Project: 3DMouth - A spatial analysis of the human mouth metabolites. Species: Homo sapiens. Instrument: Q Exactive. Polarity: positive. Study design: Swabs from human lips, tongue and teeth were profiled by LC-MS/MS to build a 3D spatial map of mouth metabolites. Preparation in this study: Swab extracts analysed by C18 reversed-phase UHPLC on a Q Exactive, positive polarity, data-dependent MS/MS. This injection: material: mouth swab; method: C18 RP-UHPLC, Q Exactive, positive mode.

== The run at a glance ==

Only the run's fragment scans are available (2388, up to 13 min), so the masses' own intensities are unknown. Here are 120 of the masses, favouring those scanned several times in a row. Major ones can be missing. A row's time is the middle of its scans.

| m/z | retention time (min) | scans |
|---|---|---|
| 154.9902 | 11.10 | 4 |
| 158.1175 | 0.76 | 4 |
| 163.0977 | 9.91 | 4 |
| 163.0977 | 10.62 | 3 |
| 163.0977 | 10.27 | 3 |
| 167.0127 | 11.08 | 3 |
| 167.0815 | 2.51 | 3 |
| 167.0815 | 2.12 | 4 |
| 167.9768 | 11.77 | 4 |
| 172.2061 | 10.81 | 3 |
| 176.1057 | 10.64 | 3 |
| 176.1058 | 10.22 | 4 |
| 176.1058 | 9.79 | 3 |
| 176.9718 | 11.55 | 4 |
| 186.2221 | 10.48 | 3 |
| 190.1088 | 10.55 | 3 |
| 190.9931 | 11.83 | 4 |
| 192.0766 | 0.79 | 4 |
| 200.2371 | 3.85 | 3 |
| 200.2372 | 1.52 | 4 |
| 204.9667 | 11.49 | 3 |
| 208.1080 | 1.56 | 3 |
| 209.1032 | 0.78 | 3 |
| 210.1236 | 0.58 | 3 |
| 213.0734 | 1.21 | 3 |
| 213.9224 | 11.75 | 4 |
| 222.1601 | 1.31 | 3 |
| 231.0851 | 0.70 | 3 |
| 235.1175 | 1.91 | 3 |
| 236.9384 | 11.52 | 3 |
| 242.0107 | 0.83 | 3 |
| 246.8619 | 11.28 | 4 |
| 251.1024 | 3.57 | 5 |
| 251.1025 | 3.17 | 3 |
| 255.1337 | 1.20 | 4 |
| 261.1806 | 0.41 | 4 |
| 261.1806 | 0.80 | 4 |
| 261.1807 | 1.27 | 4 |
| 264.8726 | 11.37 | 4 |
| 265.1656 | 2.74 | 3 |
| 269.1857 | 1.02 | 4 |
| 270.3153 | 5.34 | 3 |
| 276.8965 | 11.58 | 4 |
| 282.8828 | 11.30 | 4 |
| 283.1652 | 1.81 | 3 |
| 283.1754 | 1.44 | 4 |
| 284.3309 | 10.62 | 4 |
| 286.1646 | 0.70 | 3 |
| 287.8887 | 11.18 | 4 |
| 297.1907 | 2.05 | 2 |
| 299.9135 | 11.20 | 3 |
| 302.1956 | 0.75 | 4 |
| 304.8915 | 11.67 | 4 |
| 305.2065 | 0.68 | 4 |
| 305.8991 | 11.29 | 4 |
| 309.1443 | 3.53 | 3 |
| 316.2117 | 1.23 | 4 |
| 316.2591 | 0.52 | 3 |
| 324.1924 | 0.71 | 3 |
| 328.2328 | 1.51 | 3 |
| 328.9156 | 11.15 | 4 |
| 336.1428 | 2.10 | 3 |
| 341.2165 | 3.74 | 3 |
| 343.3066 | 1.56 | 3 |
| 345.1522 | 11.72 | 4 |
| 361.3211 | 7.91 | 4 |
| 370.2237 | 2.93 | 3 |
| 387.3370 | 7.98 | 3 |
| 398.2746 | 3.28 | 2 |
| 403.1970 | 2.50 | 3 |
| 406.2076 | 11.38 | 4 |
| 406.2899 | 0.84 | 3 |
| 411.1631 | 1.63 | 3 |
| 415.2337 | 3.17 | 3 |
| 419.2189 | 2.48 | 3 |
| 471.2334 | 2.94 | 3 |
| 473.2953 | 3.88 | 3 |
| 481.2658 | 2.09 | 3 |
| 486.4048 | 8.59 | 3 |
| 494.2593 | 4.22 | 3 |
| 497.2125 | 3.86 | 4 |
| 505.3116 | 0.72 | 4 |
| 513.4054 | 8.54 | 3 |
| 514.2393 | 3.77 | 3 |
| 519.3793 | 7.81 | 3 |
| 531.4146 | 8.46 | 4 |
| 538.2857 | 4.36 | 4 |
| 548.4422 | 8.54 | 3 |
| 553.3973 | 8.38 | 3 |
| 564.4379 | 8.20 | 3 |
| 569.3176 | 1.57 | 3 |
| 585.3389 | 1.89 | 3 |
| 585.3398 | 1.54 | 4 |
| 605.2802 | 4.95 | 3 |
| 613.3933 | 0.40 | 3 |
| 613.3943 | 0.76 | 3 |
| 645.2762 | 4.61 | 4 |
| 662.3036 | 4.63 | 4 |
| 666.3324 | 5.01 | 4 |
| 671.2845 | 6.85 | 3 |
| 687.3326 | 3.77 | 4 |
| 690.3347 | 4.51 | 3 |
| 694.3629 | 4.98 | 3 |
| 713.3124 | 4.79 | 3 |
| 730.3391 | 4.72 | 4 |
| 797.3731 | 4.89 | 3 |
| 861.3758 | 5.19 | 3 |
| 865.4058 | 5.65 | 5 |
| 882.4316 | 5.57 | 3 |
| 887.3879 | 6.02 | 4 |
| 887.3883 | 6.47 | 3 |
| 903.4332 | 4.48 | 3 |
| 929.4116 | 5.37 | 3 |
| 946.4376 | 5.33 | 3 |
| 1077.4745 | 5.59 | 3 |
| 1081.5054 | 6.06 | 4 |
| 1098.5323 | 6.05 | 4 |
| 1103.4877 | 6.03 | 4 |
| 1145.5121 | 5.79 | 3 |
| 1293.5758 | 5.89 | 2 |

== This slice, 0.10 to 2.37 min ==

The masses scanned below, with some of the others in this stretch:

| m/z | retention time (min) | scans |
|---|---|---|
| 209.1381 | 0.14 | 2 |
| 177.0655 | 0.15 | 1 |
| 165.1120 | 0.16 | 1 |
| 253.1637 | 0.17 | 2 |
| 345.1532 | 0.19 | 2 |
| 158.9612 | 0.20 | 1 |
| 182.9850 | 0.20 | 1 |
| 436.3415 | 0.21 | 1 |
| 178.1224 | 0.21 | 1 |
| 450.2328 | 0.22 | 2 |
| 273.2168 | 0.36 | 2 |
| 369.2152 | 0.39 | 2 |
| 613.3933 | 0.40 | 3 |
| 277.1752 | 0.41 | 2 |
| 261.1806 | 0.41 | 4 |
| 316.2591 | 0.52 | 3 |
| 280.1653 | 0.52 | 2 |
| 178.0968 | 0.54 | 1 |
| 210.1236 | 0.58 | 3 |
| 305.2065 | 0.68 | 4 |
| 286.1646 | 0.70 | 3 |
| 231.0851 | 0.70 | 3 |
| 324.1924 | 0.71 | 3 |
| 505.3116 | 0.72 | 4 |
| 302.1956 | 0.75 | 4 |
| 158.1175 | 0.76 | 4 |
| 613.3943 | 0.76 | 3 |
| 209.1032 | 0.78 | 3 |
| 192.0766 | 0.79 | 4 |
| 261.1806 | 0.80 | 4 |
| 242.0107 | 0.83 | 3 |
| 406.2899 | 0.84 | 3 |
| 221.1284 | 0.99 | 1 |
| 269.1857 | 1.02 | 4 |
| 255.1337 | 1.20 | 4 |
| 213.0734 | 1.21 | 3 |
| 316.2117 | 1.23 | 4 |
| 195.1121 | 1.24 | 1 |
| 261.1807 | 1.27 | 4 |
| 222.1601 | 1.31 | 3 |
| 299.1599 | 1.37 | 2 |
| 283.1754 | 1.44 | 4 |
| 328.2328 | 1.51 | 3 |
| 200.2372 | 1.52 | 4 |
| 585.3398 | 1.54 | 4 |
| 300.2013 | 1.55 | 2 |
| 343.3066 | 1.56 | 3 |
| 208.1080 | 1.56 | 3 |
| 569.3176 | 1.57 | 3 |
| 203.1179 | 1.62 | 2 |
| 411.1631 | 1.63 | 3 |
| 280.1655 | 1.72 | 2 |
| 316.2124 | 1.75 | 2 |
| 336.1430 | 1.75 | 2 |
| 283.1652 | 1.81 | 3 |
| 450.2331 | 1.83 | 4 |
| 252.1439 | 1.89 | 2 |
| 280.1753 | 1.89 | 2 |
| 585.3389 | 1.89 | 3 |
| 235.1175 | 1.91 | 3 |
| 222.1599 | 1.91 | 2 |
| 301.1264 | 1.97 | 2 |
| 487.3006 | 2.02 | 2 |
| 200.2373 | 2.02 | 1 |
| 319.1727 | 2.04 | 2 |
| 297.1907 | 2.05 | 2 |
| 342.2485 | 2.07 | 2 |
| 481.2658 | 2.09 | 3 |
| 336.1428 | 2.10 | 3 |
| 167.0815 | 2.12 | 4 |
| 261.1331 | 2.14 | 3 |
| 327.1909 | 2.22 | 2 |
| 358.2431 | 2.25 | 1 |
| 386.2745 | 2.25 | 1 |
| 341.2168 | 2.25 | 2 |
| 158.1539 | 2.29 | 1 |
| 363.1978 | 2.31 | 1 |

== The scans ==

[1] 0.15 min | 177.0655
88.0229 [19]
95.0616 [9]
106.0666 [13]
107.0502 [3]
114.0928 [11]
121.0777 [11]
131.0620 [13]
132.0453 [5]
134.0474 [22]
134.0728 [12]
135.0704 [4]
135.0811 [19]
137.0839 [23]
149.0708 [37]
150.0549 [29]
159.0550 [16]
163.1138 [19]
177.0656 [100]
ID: Ion C9H9N2O2+, likely [M+H]+ of C9H8N2O2; structure open. This scan alone may not settle the call.
Assigned peaks: 95.0616 C5H7N2+ (C4H2O2 lost) | 106.0666 C7H8N+ (C2HNO2 lost) | 107.0502 C7H7O+ (C2H2N2O lost) | 121.0777 C7H9N2+ (C2O2 lost) | 131.0620 C8H7N2+ (CH2O2 lost) | 132.0453 C8H6NO+ (CH3NO lost) | 149.0708 C8H9N2O+ (CO lost) | 150.0549 C8H8NO2+ (HCN lost) | 159.0550 C9H7N2O+ (H2O lost) | 177.0656 C9H9N2O2+ (precursor)

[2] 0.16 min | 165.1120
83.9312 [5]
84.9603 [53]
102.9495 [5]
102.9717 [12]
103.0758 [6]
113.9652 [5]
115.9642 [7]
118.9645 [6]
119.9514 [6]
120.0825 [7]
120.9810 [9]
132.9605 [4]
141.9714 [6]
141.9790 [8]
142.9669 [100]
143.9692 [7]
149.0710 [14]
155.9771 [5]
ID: Composition C7H17O4+; not identified further. This scan alone may not settle the call. Much of the strong signal is not assigned to this ion.

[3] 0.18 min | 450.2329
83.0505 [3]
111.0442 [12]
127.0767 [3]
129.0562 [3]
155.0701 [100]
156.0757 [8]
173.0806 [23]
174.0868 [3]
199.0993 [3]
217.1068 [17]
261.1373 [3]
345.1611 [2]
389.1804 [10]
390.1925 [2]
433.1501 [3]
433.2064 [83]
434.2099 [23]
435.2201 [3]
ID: Likely 1,4,7,14,17,20-hexaoxacyclohexacosane-8,13,21,26-tetrone, O=C1CCCCC(=O)OCCOCCOC(=O)CCCCC(=O)OCCOCCO1 (C20H32O10, [M+NH4]+). Likely class: Carboxylic acids and derivatives.
Structure candidates for C20H32O10 [M+NH4]+, most likely first: 1,4,7,14,17,20-hexaoxacyclohexacosane-8,13,21,26-tetrone, O=C1CCCCC(=O)OCCOCCOC(=O)CCCCC(=O)OCCOCCO1 (74%) | none of these (26%)
Assigned peaks: 111.0442 C6H7O2+ | 217.1068 C10H17O5+ | 389.1804 C18H29O9+ (C2H7NO lost) | 433.2064 C20H33O10+ (NH3 lost)

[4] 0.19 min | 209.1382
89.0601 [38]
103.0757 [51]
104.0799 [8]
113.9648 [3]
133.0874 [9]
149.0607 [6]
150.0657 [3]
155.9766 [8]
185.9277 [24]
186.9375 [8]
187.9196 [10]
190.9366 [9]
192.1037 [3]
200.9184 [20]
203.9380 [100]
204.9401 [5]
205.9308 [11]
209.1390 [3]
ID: Composition C9H21O5+; not identified further. Much of the strong signal is not assigned to this ion.

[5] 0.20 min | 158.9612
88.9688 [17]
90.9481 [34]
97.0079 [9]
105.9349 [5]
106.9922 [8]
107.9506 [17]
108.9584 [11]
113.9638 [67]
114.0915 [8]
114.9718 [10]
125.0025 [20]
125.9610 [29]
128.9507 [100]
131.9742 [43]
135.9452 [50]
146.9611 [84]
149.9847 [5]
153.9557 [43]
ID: Likely inorganic or metal-containing ion.

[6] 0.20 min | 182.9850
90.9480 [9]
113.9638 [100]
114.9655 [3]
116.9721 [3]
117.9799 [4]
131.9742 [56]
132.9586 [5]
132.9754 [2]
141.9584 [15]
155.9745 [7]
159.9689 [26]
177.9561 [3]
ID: Likely inorganic or metal-containing ion.

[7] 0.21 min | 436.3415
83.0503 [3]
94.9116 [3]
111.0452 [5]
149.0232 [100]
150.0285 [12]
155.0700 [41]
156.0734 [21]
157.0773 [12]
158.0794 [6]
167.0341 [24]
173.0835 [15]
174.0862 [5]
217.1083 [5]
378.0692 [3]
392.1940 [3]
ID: Ion C26H46NO4+, likely [M+NH4]+ of C26H42O4; structure open. Likely class: Benzene and substituted derivatives. This scan alone may not settle the call.
Structure candidates for C26H42O4 [M+NH4]+, most likely first: Dinonyl phthalate, CCCCCCCCCOC(=O)c1ccccc1C(=O)OCCCCCCCCC (7%) | dinonan-2-yl benzene-1,3-dicarboxylate, CCCCCCCC(C)OC(=O)c1cccc(C(=O)OC(C)CCCCCCC)c1 (3%) | none of these (90%)
Assigned peaks: 111.0452 C6H7O2+ | 149.0232 C8H5O3+ | 167.0341 C8H7O4+

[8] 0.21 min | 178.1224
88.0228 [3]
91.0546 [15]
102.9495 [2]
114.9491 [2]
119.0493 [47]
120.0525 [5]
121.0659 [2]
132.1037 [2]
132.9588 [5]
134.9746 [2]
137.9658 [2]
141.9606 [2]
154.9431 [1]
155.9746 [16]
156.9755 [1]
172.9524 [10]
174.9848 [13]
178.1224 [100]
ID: Tentative composition C11H16NO+.
Assigned peaks: 91.0546 C7H7+ (C4H9NO lost) | 119.0493 C8H7O+ (C3H9N lost) | 121.0659 C8H9O+ (C3H7N lost) | 178.1224 C11H16NO+ (precursor)

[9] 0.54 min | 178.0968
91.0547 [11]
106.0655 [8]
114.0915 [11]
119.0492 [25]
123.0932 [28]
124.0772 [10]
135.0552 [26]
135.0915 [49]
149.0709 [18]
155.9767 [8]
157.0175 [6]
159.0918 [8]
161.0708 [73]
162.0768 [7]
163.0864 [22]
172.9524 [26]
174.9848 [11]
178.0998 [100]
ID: Tentative composition C9H12N3O+. This ion alone may not settle the call.
Assigned peaks: 91.0547 C7H7+ (C2H5N3O lost) | 106.0655 C7H8N+ (C2H4N2O lost) | 119.0492 C8H7O+ (CH5N3 lost) | 123.0932 C7H11N2+ (C2HNO lost) | 124.0772 C7H10NO+ (C2H2N2 lost) | 135.0552 C7H7N2O+ (C2H5N lost) | 135.0915 C8H11N2+ (HNCO lost) | 149.0709 C8H9N2O+ (CH3N lost) | 161.0708 C9H9N2O+ (NH3 lost) | 178.0998 C9H12N3O+ (precursor)

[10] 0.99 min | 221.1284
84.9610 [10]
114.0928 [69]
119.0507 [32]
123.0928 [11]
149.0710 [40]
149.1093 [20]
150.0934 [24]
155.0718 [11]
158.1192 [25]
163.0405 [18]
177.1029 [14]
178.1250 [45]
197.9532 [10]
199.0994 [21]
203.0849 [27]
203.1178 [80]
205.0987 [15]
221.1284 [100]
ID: Ion C12H17N2O2+, likely [M+H]+ of C12H16N2O2; structure open.
Assigned peaks: 114.0928 C6H12NO+ | 119.0507 C8H7O+ | 123.0928 C7H11N2+ (C5H6O2 lost) | 149.0710 C8H9N2O+ (C4H8O lost) | 149.1093 C9H13N2+ (C3H4O2 lost) | 177.1029 C10H13N2O+ (C2H4O lost) | 203.1178 C12H15N2O+ (H2O lost) | 205.0987 C11H13N2O2+ (CH4 lost) | 221.1284 C12H17N2O2+ (precursor)

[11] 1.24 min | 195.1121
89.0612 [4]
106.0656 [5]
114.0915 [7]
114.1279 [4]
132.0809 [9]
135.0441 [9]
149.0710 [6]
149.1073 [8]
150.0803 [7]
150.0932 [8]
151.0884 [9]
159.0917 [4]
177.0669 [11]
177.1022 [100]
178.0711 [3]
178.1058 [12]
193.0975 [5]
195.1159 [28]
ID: Tentative composition C10H15N2O2+. This ion alone may not settle the call.
Assigned peaks: 106.0656 C7H8N+ (C3H7NO2 lost) | 114.0915 C6H12NO+ (C4H3NO lost) | 132.0809 C9H10N+ (CH5NO2 lost) | 135.0441 C8H7O2+ (C2H8N2 lost) | 149.0710 C8H9N2O+ (C2H6O lost) | 149.1073 C9H13N2+ (CH2O2 lost) | 150.0932 C9H12NO+ (CH3NO lost) | 151.0884 C8H11N2O+ (C2H4O lost) | 159.0917 C10H11N2+ (2 H2O lost) | 177.1022 C10H13N2O+ (H2O lost)

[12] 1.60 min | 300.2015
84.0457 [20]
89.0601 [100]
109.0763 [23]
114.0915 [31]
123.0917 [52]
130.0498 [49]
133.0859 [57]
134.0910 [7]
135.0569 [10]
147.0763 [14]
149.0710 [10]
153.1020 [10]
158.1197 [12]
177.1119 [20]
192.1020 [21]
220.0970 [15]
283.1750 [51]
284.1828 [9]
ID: Composition C12H30NO7+; not identified further.
Assigned peaks: 89.0601 C4H9O2+ | 133.0859 C6H13O3+ | 283.1750 C12H27O7+ (NH3 lost)

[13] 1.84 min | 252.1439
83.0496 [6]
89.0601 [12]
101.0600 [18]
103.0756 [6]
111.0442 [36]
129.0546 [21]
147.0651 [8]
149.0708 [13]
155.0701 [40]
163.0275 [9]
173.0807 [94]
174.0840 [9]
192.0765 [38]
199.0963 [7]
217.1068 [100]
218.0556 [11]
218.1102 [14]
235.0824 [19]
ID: Tentatively 6-[2-(2-hydroxyethoxy)ethoxy]-6-oxohexanoic acid, O=C(O)CCCCC(=O)OCCOCCO or a related isomer (C10H18O6, [M+NH4]+).
Structure candidates for C10H18O6 [M+NH4]+, most likely first: 6-[2-(2-hydroxyethoxy)ethoxy]-6-oxohexanoic acid, O=C(O)CCCCC(=O)OCCOCCO (41%) | bis(2-hydroxyethyl) hexanedioate, O=C(CCCCC(=O)OCCO)OCCO (22%) | bis(2-hydroxyethyl) 3-methylpentanedioate, CC(CC(=O)OCCO)CC(=O)OCCO (4%) | none of these (33%)
Assigned peaks: 83.0496 C5H7O+ | 89.0601 C4H9O2+ | 101.0600 C5H9O2+ | 103.0756 C5H11O2+ | 111.0442 C6H7O2+ | 129.0546 C6H9O3+ | 147.0651 C6H11O4+ | 199.0963 C10H15O4+ (2 H2O + NH3 lost) | 217.1068 C10H17O5+ (H2O + NH3 lost)

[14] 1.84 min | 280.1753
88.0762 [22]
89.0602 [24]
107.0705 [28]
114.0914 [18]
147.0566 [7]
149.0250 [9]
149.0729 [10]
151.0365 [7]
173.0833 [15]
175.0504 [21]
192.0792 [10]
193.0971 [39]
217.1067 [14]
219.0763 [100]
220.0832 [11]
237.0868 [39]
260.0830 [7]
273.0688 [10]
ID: Tentative composition C12H26NO6+. This scan alone may not settle the call. Much of the strong signal is not assigned to this ion.

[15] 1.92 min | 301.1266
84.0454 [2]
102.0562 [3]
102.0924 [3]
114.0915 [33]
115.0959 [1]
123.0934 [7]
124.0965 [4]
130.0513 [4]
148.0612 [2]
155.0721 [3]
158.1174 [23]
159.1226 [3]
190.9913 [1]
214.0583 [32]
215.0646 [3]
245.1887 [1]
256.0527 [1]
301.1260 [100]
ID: Ion C13H18N4NaO3+, likely [M+Na]+ of C13H18N4O3; structure open. This ion alone may not settle the call.
Assigned peaks: 84.0454 C4H6NO+ | 102.0562 C4H8NO2+ | 102.0924 C5H12NO+ | 114.0915 C6H12NO+ | 123.0934 C7H11N2+ | 130.0513 C5H8NO3+ | 158.1174 C8H16NO2+ | 214.0583 C9H9N3NaO2+ (C4H9NO lost) | 301.1260 C13H18N4NaO3+ (precursor)

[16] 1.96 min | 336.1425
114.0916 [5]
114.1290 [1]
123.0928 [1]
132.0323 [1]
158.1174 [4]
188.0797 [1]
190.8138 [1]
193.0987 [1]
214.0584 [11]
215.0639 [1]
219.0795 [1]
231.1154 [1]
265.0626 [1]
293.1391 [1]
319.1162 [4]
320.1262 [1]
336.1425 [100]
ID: Ion C16H19N5NaO2+, likely [M+Na]+ of C16H19N5O2; structure open.
Assigned peaks: 114.0916 C6H12NO+ | 123.0928 C7H11N2+ | 158.1174 C8H16NO2+ | 188.0797 C8H11N3NaO+ | 214.0584 C9H9N3NaO2+ | 231.1154 C13H15N2O2+ | 293.1391 C15H18N4NaO+ (HNCO lost) | 319.1162 C16H16N4NaO2+ (NH3 lost) | 336.1425 C16H19N5NaO2+ (precursor)

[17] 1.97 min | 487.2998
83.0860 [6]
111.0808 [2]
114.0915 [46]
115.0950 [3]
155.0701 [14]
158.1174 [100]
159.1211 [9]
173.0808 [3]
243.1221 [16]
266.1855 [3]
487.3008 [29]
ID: Candidate ion formulas, none certain: C28H43N2O3S+, score 0.13; C24H43N2O8+, score 0.08. Fragments with one fitting formula: 83.0860 C6H11+.

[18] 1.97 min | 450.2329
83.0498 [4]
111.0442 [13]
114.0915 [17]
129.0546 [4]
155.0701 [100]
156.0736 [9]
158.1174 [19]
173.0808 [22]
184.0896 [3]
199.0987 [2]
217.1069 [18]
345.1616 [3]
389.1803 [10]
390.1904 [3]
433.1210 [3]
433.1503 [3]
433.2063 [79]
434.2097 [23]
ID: Likely 1,4,7,14,17,20-hexaoxacyclohexacosane-8,13,21,26-tetrone, O=C1CCCCC(=O)OCCOCCOC(=O)CCCCC(=O)OCCOCCO1 (C20H32O10, [M+NH4]+). Likely class: Carboxylic acids and derivatives.
Structure candidates for C20H32O10 [M+NH4]+, most likely first: 1,4,7,14,17,20-hexaoxacyclohexacosane-8,13,21,26-tetrone, O=C1CCCCC(=O)OCCOCCOC(=O)CCCCC(=O)OCCOCCO1 (73%) | none of these (27%)
Assigned peaks: 83.0498 C5H7O+ | 111.0442 C6H7O2+ | 158.1174 C8H16NO2+ | 217.1069 C10H17O5+ | 389.1803 C18H29O9+ (C2H7NO lost) | 433.2063 C20H33O10+ (NH3 lost)

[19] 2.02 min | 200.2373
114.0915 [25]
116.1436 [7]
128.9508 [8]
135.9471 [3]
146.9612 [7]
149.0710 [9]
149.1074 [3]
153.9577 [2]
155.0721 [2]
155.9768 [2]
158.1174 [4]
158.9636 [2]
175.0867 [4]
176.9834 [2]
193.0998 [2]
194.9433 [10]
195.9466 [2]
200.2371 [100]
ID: Tentative composition C13H30N+.

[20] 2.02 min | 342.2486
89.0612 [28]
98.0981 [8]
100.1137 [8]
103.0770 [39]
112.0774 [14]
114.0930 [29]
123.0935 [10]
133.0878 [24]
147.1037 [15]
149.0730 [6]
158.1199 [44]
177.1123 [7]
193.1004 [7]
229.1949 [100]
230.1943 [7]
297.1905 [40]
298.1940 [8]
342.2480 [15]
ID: Tentative composition C15H36NO7+. This scan alone may not settle the call.
Assigned peaks: 89.0612 C4H9O2+ | 103.0770 C5H11O2+ | 133.0878 C6H13O3+ | 177.1123 C8H17O4+ | 297.1905 C13H29O7+ (C2H7N lost) | 342.2480 C15H36NO7+ (precursor)

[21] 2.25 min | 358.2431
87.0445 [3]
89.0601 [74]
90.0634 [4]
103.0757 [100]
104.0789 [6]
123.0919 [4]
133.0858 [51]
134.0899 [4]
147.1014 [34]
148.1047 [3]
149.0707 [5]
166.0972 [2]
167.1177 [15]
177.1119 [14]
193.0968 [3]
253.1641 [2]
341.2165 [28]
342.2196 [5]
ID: Likely COCCOCCOCCOCCOCCOCCOCCO (C15H32O8, [M+NH4]+). Likely class: Organooxygen compounds.
Structure candidates for C15H32O8 [M+NH4]+, most likely first: COCCOCCOCCOCCOCCOCCOCCO (76%) | none of these (24%)
Assigned peaks: 89.0601 C4H9O2+ | 103.0757 C5H11O2+ (piece *CCOCCOC) | 133.0858 C6H13O3+ | 147.1014 C7H15O3+ (piece *CCOCCOCCOC) | 177.1119 C8H17O4+ | 341.2165 C15H33O8+ (NH3 lost)

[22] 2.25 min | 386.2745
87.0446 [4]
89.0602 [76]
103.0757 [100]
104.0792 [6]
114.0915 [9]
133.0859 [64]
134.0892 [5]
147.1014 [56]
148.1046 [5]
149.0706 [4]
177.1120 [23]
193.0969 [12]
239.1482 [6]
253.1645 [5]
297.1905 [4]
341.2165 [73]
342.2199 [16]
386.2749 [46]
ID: Tentative composition C17H40NO8+.
Assigned peaks: 87.0446 C4H7O2+ | 89.0602 C4H9O2+ | 103.0757 C5H11O2+ | 133.0859 C6H13O3+ | 147.1014 C7H15O3+ | 177.1120 C8H17O4+ | 239.1482 C10H23O6+ | 253.1645 C11H25O6+ | 341.2165 C15H33O8+ (C2H7N lost) | 386.2749 C17H40NO8+ (precursor)

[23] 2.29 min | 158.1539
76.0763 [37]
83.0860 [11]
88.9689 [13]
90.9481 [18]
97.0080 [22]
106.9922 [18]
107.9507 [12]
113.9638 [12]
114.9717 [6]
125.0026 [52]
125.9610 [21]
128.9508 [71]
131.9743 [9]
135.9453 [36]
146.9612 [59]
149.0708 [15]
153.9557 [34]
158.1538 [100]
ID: Ion C9H20NO+, likely [M+H]+ of C9H19NO; structure open. Much of the strong signal is not assigned to this ion.

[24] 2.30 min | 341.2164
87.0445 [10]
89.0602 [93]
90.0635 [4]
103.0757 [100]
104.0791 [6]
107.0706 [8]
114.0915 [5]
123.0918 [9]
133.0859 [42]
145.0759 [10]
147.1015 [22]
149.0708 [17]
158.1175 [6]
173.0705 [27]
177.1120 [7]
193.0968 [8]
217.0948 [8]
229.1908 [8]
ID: Comes out with scan 21, and the two masses fit one molecule, C15H32O8, as [M+NH4]+ there and [M+H]+ here. Tentatively COCCOCCOCCOCCOCCOCCOCCO or a related isomer (C15H32O8, [M+H]+).
Structure candidates for C15H32O8 [M+H]+, most likely first: COCCOCCOCCOCCOCCOCCOCCO (35%) | none of these (65%)
Assigned peaks: 87.0445 C4H7O2+ | 89.0602 C4H9O2+ | 103.0757 C5H11O2+ | 107.0706 C4H11O3+ | 133.0859 C6H13O3+ | 147.1015 C7H15O3+ | 177.1120 C8H17O4+

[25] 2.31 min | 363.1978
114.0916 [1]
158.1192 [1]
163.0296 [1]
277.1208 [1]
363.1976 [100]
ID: Elutes with scan 21, and the two masses fit one molecule, C15H32O8, as [M+NH4]+ there and [M+Na]+ here. That would make the ion C15H32NaO8+.

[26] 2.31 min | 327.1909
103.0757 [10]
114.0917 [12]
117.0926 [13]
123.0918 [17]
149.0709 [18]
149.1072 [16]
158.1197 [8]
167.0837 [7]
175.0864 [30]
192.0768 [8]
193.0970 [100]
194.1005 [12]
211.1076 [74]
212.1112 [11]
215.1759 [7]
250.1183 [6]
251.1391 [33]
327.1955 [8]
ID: Candidate ion formulas, none certain: C16H27N2O5+, score 0.25. Fragments with one fitting formula: 117.0926 C6H13O2+.

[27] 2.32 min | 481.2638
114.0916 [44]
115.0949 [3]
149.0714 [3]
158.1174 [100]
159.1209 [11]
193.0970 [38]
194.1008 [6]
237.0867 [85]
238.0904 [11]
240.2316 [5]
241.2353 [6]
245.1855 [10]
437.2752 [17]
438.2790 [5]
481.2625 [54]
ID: Composition C20H42NaO11+; not identified further. This ion alone may not settle the call.

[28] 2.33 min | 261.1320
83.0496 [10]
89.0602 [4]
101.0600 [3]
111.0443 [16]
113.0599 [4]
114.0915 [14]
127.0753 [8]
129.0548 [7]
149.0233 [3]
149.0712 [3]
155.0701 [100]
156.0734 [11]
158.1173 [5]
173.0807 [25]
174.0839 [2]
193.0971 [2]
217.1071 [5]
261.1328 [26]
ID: Probably not a sample metabolite as such: magnesium adduct ion, MgC12H19N3O2+.

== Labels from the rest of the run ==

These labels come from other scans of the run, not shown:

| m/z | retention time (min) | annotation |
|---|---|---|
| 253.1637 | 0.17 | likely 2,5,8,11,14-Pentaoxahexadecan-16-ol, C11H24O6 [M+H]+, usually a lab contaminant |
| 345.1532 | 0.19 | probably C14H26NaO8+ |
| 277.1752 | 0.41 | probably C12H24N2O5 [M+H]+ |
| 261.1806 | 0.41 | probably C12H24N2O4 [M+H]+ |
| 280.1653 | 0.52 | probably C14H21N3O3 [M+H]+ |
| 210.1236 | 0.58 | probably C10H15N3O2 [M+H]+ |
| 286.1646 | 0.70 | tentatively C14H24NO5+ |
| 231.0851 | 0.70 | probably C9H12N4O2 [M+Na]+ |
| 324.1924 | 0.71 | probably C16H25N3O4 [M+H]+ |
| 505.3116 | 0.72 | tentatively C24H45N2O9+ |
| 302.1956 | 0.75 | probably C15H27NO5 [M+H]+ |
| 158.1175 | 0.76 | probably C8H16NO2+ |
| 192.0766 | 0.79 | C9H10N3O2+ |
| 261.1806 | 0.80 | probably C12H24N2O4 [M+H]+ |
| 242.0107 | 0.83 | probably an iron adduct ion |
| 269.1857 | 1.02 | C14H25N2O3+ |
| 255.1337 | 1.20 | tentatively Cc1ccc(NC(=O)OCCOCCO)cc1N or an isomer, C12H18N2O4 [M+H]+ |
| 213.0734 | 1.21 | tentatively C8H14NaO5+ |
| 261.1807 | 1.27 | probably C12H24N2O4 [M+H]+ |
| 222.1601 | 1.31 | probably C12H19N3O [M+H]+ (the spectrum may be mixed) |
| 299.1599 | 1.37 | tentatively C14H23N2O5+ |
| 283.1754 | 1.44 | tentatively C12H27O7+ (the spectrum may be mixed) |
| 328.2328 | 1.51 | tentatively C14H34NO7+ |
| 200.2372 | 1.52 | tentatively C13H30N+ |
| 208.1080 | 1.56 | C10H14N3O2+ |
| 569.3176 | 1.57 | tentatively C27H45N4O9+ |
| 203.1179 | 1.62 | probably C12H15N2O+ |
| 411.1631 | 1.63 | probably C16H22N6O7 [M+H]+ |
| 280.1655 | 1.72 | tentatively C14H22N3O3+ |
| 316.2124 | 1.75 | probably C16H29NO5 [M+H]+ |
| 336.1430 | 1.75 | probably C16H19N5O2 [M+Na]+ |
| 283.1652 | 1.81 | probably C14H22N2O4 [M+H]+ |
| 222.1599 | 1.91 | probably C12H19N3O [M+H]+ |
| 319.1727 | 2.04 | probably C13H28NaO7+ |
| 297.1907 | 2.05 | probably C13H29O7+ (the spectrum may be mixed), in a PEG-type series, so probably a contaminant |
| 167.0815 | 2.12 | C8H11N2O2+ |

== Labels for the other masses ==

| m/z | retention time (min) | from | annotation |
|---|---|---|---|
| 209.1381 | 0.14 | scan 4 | probably C9H21O5+ (the spectrum may be mixed), in a PEG-type series, so probably a contaminant |
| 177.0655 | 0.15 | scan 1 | probably C9H8N2O2 [M+H]+ |
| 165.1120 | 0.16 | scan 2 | probably C7H17O4+ (the spectrum may be mixed), in a PEG-type series, so probably a contaminant |
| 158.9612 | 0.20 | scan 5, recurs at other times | probably an inorganic or metal-containing ion (perhaps background, or a peak's tail) |
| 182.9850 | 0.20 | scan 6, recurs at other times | probably an inorganic or metal-containing ion (perhaps background, or a peak's tail) |
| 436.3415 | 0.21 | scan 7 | probably C26H42O4 [M+NH4]+ |
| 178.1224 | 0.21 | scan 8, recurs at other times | tentatively C11H16NO+ (perhaps background, or a peak's tail) |
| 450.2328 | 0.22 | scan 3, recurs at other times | likely 1,4,7,14,17,20-hexaoxacyclohexacosane-8,13,21,26-tetrone, C20H32O10 [M+NH4]+, usually a lab contaminant (perhaps background, or a peak's tail) |
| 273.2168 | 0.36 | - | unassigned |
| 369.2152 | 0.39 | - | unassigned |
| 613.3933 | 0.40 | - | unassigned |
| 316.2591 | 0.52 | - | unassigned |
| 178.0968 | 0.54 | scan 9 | tentatively C9H12N3O+ |
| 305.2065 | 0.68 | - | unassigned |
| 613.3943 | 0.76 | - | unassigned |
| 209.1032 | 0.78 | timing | probably [M+H]+ of the molecule that gives 231.0851 (C9H12N4O2) |
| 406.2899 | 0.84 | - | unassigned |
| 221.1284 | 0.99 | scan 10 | probably C12H16N2O2 [M+H]+ |
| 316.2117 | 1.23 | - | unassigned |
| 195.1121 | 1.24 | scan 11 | tentatively C10H15N2O2+ |
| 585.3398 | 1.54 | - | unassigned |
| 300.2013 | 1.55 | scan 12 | C12H30NO7+ |
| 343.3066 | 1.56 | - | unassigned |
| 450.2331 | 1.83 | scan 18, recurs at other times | likely 1,4,7,14,17,20-hexaoxacyclohexacosane-8,13,21,26-tetrone, C20H32O10 [M+NH4]+, usually a lab contaminant (perhaps background, or a peak's tail) |
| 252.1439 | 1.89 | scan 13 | tentatively 6-[2-(2-hydroxyethoxy)ethoxy]-6-oxohexanoic acid or an isomer, C10H18O6 [M+NH4]+, usually a lab contaminant |
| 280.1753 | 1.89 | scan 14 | tentatively C12H26NO6+ (the spectrum may be mixed) |
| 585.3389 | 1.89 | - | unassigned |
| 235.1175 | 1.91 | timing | probably [M+H]+ of the molecule that gives 252.1439 (C10H18O6), usually a lab contaminant |
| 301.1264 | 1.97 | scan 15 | probably C13H18N4O3 [M+Na]+ |
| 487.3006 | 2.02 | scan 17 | unassigned |
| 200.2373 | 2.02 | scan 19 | tentatively C13H30N+ |
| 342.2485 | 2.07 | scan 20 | tentatively C15H36NO7+, in a PEG-type series, so probably a contaminant |
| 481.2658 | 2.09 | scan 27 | probably C20H42NaO11+ |
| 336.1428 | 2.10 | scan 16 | probably C16H19N5O2 [M+Na]+ |
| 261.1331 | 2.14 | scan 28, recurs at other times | probably a magnesium adduct ion (perhaps background, or a peak's tail) |
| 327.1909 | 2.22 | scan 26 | unassigned |
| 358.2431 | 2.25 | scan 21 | likely COCCOCCOCCOCCOCCOCCOCCO, C15H32O8 [M+NH4]+, usually a lab contaminant |
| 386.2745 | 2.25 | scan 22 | tentatively C17H40NO8+, in a PEG-type series, so probably a contaminant |
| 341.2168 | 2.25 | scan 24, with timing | probably [M+H]+ of the molecule that gives 358.2431 (likely COCCOCCOCCOCCOCCOCCOCCO), usually a lab contaminant |
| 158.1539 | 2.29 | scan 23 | probably C9H19NO [M+H]+ (the spectrum may be mixed) |
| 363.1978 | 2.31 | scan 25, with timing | probably [M+Na]+ of the molecule that gives 358.2431 (likely COCCOCCOCCOCCOCCOCCOCCO), usually a lab contaminant |

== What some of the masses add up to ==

- At 0.70 min, 2 masses probably come from one molecule, C9H12N4O2: 231.0851 [M+Na]+ and 209.1032 [M+H]+.
- At 1.89 min, 2 masses probably come from one molecule, tentatively 6-[2-(2-hydroxyethoxy)ethoxy]-6-oxohexanoic acid or an isomer (C10H18O6), usually a lab contaminant: 252.1439 [M+NH4]+ and 235.1175 [M+H]+.
- At 2.25 min, 3 masses probably come from one molecule, likely COCCOCCOCCOCCOCCOCCOCCO (C15H32O8), usually a lab contaminant: 358.2431 [M+NH4]+, 341.2168 [M+H]+ and 363.1978 [M+Na]+.